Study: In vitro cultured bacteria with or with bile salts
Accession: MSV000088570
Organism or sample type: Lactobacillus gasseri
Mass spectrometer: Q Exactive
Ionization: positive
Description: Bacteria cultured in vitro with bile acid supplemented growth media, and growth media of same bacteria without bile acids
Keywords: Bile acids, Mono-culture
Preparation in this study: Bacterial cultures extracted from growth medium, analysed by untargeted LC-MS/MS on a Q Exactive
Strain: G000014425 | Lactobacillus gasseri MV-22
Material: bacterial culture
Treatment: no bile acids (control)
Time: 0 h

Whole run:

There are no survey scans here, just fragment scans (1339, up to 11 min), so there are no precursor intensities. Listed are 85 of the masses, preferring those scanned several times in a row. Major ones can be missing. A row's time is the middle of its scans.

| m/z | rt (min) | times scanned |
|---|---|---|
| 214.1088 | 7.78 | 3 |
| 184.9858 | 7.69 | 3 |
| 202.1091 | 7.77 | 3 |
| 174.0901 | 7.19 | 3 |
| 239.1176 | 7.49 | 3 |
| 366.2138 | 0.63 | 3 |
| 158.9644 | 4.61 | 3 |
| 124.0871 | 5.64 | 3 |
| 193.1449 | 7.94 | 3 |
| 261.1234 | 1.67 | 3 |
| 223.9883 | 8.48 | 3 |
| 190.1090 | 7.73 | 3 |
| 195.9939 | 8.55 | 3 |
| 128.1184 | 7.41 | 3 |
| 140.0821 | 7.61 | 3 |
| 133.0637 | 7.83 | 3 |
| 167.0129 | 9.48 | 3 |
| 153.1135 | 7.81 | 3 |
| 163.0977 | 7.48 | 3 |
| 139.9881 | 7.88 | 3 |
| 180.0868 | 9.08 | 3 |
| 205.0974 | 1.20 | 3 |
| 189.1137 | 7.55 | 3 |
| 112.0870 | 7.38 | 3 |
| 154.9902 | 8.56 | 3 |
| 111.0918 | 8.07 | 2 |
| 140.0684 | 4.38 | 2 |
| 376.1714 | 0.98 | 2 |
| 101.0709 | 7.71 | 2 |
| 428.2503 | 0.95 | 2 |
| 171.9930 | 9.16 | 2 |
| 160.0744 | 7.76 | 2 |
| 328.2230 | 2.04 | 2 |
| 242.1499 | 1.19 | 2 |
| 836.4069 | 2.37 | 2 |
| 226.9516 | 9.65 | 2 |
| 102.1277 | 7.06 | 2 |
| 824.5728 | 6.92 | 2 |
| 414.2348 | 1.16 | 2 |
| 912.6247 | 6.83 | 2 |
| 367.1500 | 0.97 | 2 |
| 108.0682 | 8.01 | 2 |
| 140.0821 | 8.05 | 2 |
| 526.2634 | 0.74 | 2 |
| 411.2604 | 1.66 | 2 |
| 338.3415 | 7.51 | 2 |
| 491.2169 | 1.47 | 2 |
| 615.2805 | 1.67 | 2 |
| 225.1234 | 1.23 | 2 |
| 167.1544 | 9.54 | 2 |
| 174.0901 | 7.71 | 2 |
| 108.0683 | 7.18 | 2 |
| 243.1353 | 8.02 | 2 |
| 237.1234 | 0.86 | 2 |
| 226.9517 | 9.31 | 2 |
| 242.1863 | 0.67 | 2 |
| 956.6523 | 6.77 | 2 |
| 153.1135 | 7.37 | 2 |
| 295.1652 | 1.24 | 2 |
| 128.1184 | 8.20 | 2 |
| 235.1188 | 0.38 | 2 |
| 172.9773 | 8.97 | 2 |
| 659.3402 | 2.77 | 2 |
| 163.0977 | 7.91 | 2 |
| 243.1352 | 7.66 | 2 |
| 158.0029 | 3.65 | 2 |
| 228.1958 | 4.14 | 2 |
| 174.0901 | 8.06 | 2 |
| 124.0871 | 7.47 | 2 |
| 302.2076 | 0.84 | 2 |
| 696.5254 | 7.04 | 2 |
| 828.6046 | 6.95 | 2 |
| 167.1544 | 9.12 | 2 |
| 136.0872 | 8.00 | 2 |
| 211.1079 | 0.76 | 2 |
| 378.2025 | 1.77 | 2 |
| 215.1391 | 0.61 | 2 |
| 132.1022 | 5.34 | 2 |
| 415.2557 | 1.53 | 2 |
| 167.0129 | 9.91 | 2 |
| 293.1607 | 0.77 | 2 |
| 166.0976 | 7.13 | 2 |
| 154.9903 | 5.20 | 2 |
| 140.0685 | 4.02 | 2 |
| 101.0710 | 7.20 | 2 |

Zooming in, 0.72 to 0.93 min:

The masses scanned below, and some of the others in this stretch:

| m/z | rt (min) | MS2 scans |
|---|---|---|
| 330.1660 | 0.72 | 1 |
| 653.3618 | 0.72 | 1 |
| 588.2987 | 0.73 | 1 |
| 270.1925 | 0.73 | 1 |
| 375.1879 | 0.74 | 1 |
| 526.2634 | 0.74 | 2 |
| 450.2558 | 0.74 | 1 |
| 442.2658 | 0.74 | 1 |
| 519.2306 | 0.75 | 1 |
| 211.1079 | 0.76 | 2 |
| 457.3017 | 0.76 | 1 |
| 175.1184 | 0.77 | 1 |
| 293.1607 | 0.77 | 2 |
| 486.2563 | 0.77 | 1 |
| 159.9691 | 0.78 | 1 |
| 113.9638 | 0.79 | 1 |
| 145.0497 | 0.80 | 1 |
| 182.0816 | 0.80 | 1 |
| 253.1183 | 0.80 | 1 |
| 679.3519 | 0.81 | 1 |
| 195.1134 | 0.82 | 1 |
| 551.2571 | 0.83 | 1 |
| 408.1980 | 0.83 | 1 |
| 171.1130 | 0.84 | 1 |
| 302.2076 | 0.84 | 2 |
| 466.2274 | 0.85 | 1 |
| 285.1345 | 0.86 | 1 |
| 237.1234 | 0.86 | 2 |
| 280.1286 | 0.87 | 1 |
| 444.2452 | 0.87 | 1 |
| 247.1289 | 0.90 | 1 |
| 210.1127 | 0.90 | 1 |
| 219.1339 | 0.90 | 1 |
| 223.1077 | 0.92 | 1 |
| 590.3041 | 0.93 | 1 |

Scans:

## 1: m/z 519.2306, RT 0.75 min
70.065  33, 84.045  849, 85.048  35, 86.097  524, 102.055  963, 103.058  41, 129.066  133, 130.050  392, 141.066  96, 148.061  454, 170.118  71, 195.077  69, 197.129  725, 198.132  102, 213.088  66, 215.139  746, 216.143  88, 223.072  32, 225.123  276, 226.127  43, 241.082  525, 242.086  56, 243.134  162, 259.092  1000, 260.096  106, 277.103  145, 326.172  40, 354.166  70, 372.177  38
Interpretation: Likely formula C21H34N4O11 ([M+H]+, ion C21H35N4O11+). Confidence 1.00. Class: Polypeptides.
Structure candidates for C21H34N4O11 [M+H]+, most likely first:
CC(C)CC(NC(=O)C(N)CCC(=O)O)C(=O)NC(CCC(=O)O)C(=O)NC(CCC(=O)O)C(=O)O (in silico) (0.15)
something else (0.85)
Annotated peaks:
84.045 C4H6NO+
86.097 C5H12N+
102.055 C4H8NO2+
129.066 C5H9N2O2+
130.050 C5H8NO3+
141.066 C6H9N2O2+
148.061 C5H10NO4+
170.118 C9H16NO2+
195.077 C9H11N2O3+
197.129 C10H17N2O2+
213.088 C9H13N2O4+
215.139 C10H19N2O3+
225.123 C11H17N2O3+
241.082 C10H13N2O5+
243.134 C11H19N2O4+
259.092 C10H15N2O6+
277.103 C10H17N2O7+
354.166 C16H24N3O6+

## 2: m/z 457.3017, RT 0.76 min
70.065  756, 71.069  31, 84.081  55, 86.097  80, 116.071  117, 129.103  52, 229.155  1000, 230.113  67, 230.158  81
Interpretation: Ion formula C22H41N4O6+; adduct and structure open. Confidence 0.98. Class: Carboxylic acids and derivatives.
Annotated peaks:
70.065 C4H8N+
84.081 C5H10N+
86.097 C5H12N+
116.071 C5H10NO2+
129.103 C6H13N2O+
229.155 C11H21N2O3+
230.113 C9H16N3O4+

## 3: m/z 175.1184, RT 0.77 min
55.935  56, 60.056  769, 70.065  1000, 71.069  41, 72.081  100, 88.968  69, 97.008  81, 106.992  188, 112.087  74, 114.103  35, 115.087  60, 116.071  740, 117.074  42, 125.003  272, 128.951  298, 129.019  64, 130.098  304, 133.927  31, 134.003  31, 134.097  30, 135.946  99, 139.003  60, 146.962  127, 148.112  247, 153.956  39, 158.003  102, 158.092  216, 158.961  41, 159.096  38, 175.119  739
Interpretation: [M+H]+ of C6H14N4O2; best candidate, uncertain: Arginine, NC(N)=NCCCC(N)C(=O)O. Confidence 0.65. Class: Carboxylic acids and derivatives.
Structure candidates for C6H14N4O2 [M+H]+, most likely first:
Arginine, NC(N)=NCCCC(N)C(=O)O (0.65)
something else (0.35)
Annotated peaks:
70.065 C4H8N+
72.081 C4H10N+
112.087 C5H10N3+ loss of CH5NO2
115.087 C5H11N2O+ loss of CH4N2O
116.071 C5H10NO2+ loss of CH5N3
130.098 C5H12N3O+ loss of CH3NO
158.092 C6H12N3O2+ loss of NH3
175.119 C6H15N4O2+ precursor

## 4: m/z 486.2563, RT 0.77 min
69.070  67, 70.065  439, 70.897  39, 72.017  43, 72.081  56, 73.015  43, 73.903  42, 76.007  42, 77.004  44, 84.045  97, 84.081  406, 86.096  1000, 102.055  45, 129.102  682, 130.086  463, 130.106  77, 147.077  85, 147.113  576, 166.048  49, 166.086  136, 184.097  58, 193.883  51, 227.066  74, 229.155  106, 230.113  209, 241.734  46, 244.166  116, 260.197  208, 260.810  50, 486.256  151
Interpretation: Ion formula C21H36N5O8+; adduct and structure open. Confidence 0.92. Class: Polypeptides.
Structure candidates for C21H35N5O8 [M+H]+, most likely first:
CC(C)CC(NC(=O)C(CC(=O)O)NC(=O)C1CCC(=O)N1)C(=O)NC(CCCCN)C(=O)O (in silico) (0.12)
CCC(C)C(NC(=O)C(CC(=O)O)NC(=O)C1CCC(=O)N1)C(=O)NC(CCCCN)C(=O)O (in silico) (0.03)
something else (0.85)
Annotated peaks:
69.070 C5H9+
70.065 C4H8N+
72.081 C4H10N+
84.045 C4H6NO+
84.081 C5H10N+
86.096 C5H12N+
102.055 C4H8NO2+
129.102 C6H13N2O+
130.086 C6H12NO2+
147.077 C5H11N2O3+
147.113 C6H15N2O2+
166.086 C9H12NO2+
184.097 C9H14NO3+
227.066 C9H11N2O5+
229.155 C11H21N2O3+
230.113 C9H16N3O4+
244.166 C11H22N3O3+
260.197 C12H26N3O3+
486.256 C21H36N5O8+ precursor

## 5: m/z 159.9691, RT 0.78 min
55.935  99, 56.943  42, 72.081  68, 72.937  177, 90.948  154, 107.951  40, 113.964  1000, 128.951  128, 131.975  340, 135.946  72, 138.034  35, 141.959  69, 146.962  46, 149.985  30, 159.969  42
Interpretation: Likely inorganic or metal-containing ion. Confidence 0.80.

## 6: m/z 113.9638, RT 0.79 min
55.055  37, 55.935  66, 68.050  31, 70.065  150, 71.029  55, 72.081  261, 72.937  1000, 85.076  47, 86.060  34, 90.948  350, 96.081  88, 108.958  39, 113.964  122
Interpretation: Likely iron adduct ion: FeC2H4NO+. This scan alone may not settle the call. Confidence 0.95.

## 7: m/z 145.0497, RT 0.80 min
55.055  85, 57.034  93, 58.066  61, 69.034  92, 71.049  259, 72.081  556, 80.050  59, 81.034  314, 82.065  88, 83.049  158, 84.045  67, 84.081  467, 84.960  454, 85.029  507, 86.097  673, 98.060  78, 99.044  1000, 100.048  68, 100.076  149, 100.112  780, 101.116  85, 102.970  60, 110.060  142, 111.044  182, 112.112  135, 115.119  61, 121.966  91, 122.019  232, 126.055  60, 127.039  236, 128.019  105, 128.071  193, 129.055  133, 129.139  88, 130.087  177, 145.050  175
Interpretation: Precursor loses CH2O2 to 99.044, C2H4O2 to 85.029, CH2O2 + H2O to 81.034, C2H2O3 to 71.049. Low-mass fragments fit 129.055 C6H9O3+, 127.039 C6H7O3+, 111.044 C6H7O2+, 110.060 C6H8NO+, 99.044 C5H7O2+, 85.029 C4H5O2+, 84.045 C4H6NO+, 83.049 C5H7O+, 82.065 C5H8N+, 81.034 C5H5O+, 80.050 C5H6N+, 71.049 C4H7O+, 69.034 C4H5O+, 57.034 C3H5O+, 55.055 C4H7+.

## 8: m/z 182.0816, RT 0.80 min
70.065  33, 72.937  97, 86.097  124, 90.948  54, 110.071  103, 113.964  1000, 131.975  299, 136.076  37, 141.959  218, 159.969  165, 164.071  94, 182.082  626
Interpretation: Ion formula C9H12NO3+; adduct and structure open. Some main peaks are unassigned, so the spectrum may be mixed.

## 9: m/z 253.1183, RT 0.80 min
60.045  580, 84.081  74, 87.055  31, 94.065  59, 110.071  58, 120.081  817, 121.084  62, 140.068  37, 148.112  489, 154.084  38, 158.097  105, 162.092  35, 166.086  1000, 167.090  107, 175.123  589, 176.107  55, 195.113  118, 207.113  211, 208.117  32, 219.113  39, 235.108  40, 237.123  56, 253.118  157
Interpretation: Formula C12H16N2O4, ion [M+H]+. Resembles Ser-phe (c1cccc(CC(NC(=O)C(N)CO)C(=O)O)c1) but not peak for peak; possibly an isomer. (Organic acids and derivatives > Carboxylic acids and derivatives).
Annotated peaks:
60.045 C2H6NO+
84.081 C5H10N+
87.055 C3H7N2O+
120.081 C8H10N+
162.092 C10H12NO+ loss of C2H5NO3
166.086 C9H12NO2+ loss of C3H5NO2
195.113 C10H15N2O2+ loss of C2H2O2
207.113 C11H15N2O2+ loss of CH2O2
235.108 C12H15N2O3+ loss of H2O
253.118 C12H17N2O4+ precursor

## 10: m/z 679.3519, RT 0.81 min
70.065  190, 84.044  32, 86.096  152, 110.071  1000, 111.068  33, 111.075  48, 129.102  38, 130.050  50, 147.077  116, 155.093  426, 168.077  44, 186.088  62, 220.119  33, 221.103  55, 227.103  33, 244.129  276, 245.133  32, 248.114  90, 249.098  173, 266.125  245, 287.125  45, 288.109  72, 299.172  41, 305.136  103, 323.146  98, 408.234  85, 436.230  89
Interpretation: Likely formula C29H46N10O9 ([M+H]+, ion C29H47N10O9+). Confidence 0.99. Class: Polypeptides.
Annotated peaks:
70.065 C4H8N+
86.096 C5H12N+
110.071 C5H8N3+
130.050 C5H8NO3+
147.077 C5H11N2O3+
155.093 C6H11N4O+
168.077 C7H10N3O2+
186.088 C7H12N3O3+
221.103 C10H13N4O2+
244.129 C10H18N3O4+
249.098 C11H13N4O3+
266.125 C11H16N5O3+
287.125 C13H15N6O2+
299.172 C13H23N4O4+
305.136 C13H17N6O3+

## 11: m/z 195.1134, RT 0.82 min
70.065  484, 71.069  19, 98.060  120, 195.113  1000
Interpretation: Tentatively O=C1C2CCCN2C(=O)C2CCCN12 or a related isomer (C10H14N2O2, [M+H]+). Confidence 0.67.
Annotated peaks:
70.065 C4H8N+
98.060 C5H8NO+ loss of C5H7NO
195.113 C10H15N2O2+ precursor

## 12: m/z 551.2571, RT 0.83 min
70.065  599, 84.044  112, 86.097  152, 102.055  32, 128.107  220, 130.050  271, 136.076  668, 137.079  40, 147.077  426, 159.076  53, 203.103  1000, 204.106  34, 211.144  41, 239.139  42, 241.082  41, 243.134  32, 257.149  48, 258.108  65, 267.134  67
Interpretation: Ion formula probably C22H39N4O12+. This ion alone may not settle the call. Confidence 0.70.
Annotated peaks:
70.065 C4H8N+
84.044 C4H6NO+
86.097 C5H12N+
128.107 C7H14NO+
130.050 C5H8NO3+
136.076 C8H10NO+
147.077 C5H11N2O3+
159.076 C6H11N2O3+
203.103 C8H15N2O4+
211.144 C11H19N2O2+
239.139 C12H19N2O3+
241.082 C10H13N2O5+
257.149 C12H21N2O4+
258.108 C10H16N3O5+
267.134 C13H19N2O4+

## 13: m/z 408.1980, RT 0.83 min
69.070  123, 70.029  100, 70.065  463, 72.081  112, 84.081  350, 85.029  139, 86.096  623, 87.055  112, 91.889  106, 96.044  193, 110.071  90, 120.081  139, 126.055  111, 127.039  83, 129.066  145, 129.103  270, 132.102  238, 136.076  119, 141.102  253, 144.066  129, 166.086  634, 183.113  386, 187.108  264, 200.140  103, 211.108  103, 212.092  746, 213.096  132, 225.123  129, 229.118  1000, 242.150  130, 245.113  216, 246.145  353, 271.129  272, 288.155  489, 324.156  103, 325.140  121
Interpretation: Likely formula C16H29N3O9 ([M+H]+, ion C16H30N3O9+). Confidence 0.95.
Structure candidates for C16H29N3O9 [M+H]+, most likely first:
CC(C)CC(NC(=O)C(N)CC(=O)NC1OC(CO)C(O)C(O)C1O)C(=O)O (in silico) (0.11)
CCC(C)C(NC(=O)C(N)CC(=O)NC1OC(CO)C(O)C(O)C1O)C(=O)O (in silico) (0.04)
something else (0.85)
Annotated peaks:
69.070 C5H9+
70.029 C3H4NO+
70.065 C4H8N+
72.081 C4H10N+
84.081 C5H10N+
85.029 C4H5O2+
86.096 C5H12N+
87.055 C3H7N2O+
96.044 C5H6NO+
110.071 C5H8N3+
120.081 C8H10N+
126.055 C6H8NO2+
127.039 C6H7O3+
129.066 C5H9N2O2+
129.103 C6H13N2O+
132.102 C6H14NO2+
136.076 C8H10NO+
141.102 C7H13N2O+
144.066 C6H10NO3+
166.086 C9H12NO2+
183.113 C9H15N2O2+
187.108 C8H15N2O3+
200.140 C9H18N3O2+
211.108 C10H15N2O3+
212.092 C10H14NO4+
225.123 C11H17N2O3+
229.118 C10H17N2O4+
242.150 C11H20N3O3+
245.113 C10H17N2O5+
246.145 C10H20N3O4+
271.129 C12H19N2O5+
288.155 C12H22N3O5+
324.156 C15H22N3O5+
325.140 C15H21N2O6+

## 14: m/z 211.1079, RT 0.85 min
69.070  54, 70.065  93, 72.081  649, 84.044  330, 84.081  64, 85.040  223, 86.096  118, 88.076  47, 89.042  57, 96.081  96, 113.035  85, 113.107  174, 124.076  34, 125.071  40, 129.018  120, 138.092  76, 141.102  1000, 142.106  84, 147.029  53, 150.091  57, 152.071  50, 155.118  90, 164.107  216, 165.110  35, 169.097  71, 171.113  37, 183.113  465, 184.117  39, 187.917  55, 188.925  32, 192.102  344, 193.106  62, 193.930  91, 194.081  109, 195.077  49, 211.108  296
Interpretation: Ion formula probably C10H15N2O3+. Confidence 0.59.
Annotated peaks:
69.070 C5H9+
70.065 C4H8N+
72.081 C4H10N+
84.044 C4H6NO+
84.081 C5H10N+
85.040 C3H5N2O+
86.096 C5H12N+
88.076 C4H10NO+
96.081 C6H10N+
113.035 C4H5N2O2+ loss of C6H10O
113.107 C6H13N2+ loss of C4H2O3
138.092 C8H12NO+ loss of C2H3NO2
141.102 C7H13N2O+ loss of C3H2O2
150.091 C9H12NO+ loss of CH3NO2
152.071 C8H10NO2+ loss of C2H5NO
155.118 C8H15N2O+ loss of C2O2
169.097 C8H13N2O2+ loss of C2H2O
183.113 C9H15N2O2+ loss of CO
194.081 C10H12NO3+ loss of NH3
195.077 C9H11N2O3+ loss of CH4
211.108 C10H15N2O3+ precursor

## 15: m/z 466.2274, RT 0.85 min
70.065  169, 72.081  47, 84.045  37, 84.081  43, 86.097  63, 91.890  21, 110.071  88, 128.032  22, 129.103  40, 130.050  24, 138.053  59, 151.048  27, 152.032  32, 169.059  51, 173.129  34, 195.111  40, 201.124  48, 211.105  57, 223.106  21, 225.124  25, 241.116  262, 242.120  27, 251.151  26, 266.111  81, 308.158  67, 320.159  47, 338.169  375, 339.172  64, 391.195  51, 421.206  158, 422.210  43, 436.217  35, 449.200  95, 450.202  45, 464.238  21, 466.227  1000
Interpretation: Ion formula probably C19H33N5NaO7+. Confidence 0.82.
Annotated peaks:
70.065 C4H8N+
72.081 C4H10N+
84.045 C4H6NO+
84.081 C5H10N+
86.097 C5H12N+
110.071 C5H8N3+
128.032 C3H7NNaO3+
129.103 C6H13N2O+
130.050 C5H8NO3+
138.053 C5H9NNaO2+
151.048 C5H8N2NaO2+
152.032 C5H7NNaO3+
169.059 C5H10N2NaO3+
173.129 C8H17N2O2+
195.111 C8H16N2NaO2+
201.124 C9H17N2O3+
211.105 C8H16N2NaO3+
223.106 C9H16N2NaO3+
225.124 C11H17N2O3+
241.116 C9H18N2NaO4+
251.151 C12H19N4O2+
266.111 C10H17N3NaO4+
308.158 C13H23N3NaO4+
320.159 C14H23N3NaO4+
338.169 C14H25N3NaO5+
391.195 C17H28N4NaO5+ loss of C2H5NO2
421.206 C18H30N4NaO6+ loss of CH3NO
436.217 C18H31N5NaO6+ loss of CH2O
449.200 C19H30N4NaO7+ loss of NH3
466.227 C19H33N5NaO7+ precursor

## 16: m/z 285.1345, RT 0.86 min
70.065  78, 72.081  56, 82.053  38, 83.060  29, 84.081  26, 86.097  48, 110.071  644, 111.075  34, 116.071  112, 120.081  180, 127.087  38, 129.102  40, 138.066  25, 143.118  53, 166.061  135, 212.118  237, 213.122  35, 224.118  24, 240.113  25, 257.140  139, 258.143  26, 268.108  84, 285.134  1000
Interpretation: Tentatively CYCLO(-HIS-PHE), O=C1NC(Cc2cnc[nH]2)C(=O)NC1Cc1ccccc1 or a related isomer (C15H16N4O2, [M+H]+). Confidence 0.69. Class: Carboxylic acids and derivatives.
Annotated peaks:
70.065 C4H8N+
72.081 C4H10N+
83.060 C4H7N2+
84.081 C5H10N+
86.097 C5H12N+
110.071 C5H8N3+
116.071 C5H10NO2+
120.081 C8H10N+
127.087 C6H11N2O+
166.061 C7H8N3O2+
212.118 C13H14N3+ loss of C2H3NO2
257.140 C14H17N4O+ loss of CO
268.108 C15H14N3O2+ loss of NH3
285.134 C15H17N4O2+ precursor

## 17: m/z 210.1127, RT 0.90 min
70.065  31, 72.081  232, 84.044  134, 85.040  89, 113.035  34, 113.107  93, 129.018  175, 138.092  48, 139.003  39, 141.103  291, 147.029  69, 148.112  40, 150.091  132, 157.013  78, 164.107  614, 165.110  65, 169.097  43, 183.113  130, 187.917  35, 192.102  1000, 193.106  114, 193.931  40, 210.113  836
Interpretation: Likely formula C11H15NO3 ([M+H]+, ion C11H16NO3+). Confidence 0.77.
Annotated peaks:
72.081 C4H10N+
84.044 C4H6NO+
138.092 C8H12NO+ loss of C3H4O2
150.091 C9H12NO+ loss of C2H4O2
164.107 C10H14NO+ loss of CH2O2
192.102 C11H14NO2+ loss of H2O
210.113 C11H16NO3+ precursor

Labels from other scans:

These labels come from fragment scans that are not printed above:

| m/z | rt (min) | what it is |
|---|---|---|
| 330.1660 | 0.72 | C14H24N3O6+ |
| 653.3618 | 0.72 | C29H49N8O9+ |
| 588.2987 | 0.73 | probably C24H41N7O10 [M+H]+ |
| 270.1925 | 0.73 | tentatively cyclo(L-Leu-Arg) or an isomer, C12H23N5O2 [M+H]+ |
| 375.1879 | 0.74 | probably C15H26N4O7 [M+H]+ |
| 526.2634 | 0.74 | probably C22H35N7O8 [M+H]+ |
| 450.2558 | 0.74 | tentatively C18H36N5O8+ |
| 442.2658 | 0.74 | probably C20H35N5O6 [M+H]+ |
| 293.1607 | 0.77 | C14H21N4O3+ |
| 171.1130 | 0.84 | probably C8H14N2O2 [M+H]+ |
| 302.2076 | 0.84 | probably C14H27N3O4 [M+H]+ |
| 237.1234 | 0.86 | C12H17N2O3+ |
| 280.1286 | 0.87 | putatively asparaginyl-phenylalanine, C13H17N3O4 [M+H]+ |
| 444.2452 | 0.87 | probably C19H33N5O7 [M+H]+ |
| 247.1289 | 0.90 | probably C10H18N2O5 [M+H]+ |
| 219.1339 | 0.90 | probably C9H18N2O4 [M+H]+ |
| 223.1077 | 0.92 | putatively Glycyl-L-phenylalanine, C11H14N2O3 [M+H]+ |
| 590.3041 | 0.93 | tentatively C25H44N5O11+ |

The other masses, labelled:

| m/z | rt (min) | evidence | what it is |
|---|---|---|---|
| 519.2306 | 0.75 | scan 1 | probably C21H34N4O11 [M+H]+ |
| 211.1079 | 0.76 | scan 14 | tentatively C10H15N2O3+ |
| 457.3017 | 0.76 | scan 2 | C22H41N4O6+ |
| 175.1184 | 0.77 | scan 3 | tentatively Arginine, C6H14N4O2 [M+H]+ |
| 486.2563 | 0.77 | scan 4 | C21H36N5O8+ |
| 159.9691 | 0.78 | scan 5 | probably an inorganic or metal-containing ion |
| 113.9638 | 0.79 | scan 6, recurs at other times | probably an iron adduct ion (perhaps background, or a peak's tail) |
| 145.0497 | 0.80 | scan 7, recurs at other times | unknown (perhaps background, or a peak's tail) |
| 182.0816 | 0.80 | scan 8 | probably C9H12NO3+ (the spectrum may be mixed) |
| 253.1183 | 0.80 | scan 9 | tentatively Ser-phe or an isomer, C12H16N2O4 [M+H]+ |
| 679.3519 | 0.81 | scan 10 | probably C29H46N10O9 [M+H]+ |
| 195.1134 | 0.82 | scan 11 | tentatively O=C1C2CCCN2C(=O)C2CCCN12 or an isomer, C10H14N2O2 [M+H]+ |
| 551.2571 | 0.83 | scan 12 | tentatively C22H39N4O12+ |
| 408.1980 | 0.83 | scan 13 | probably C16H29N3O9 [M+H]+ |
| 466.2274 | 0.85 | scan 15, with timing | probably [M+Na]+ of the molecule that gives 444.2452 (C19H33N5O7) |
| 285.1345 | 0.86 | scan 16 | tentatively CYCLO(-HIS-PHE) or an isomer, C15H16N4O2 [M+H]+ |
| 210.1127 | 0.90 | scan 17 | probably C11H15NO3 [M+H]+ |

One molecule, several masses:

- At 0.87 min, 2 masses probably come from one molecule, C19H33N5O7: 444.2452 [M+H]+ and 466.2274 [M+Na]+.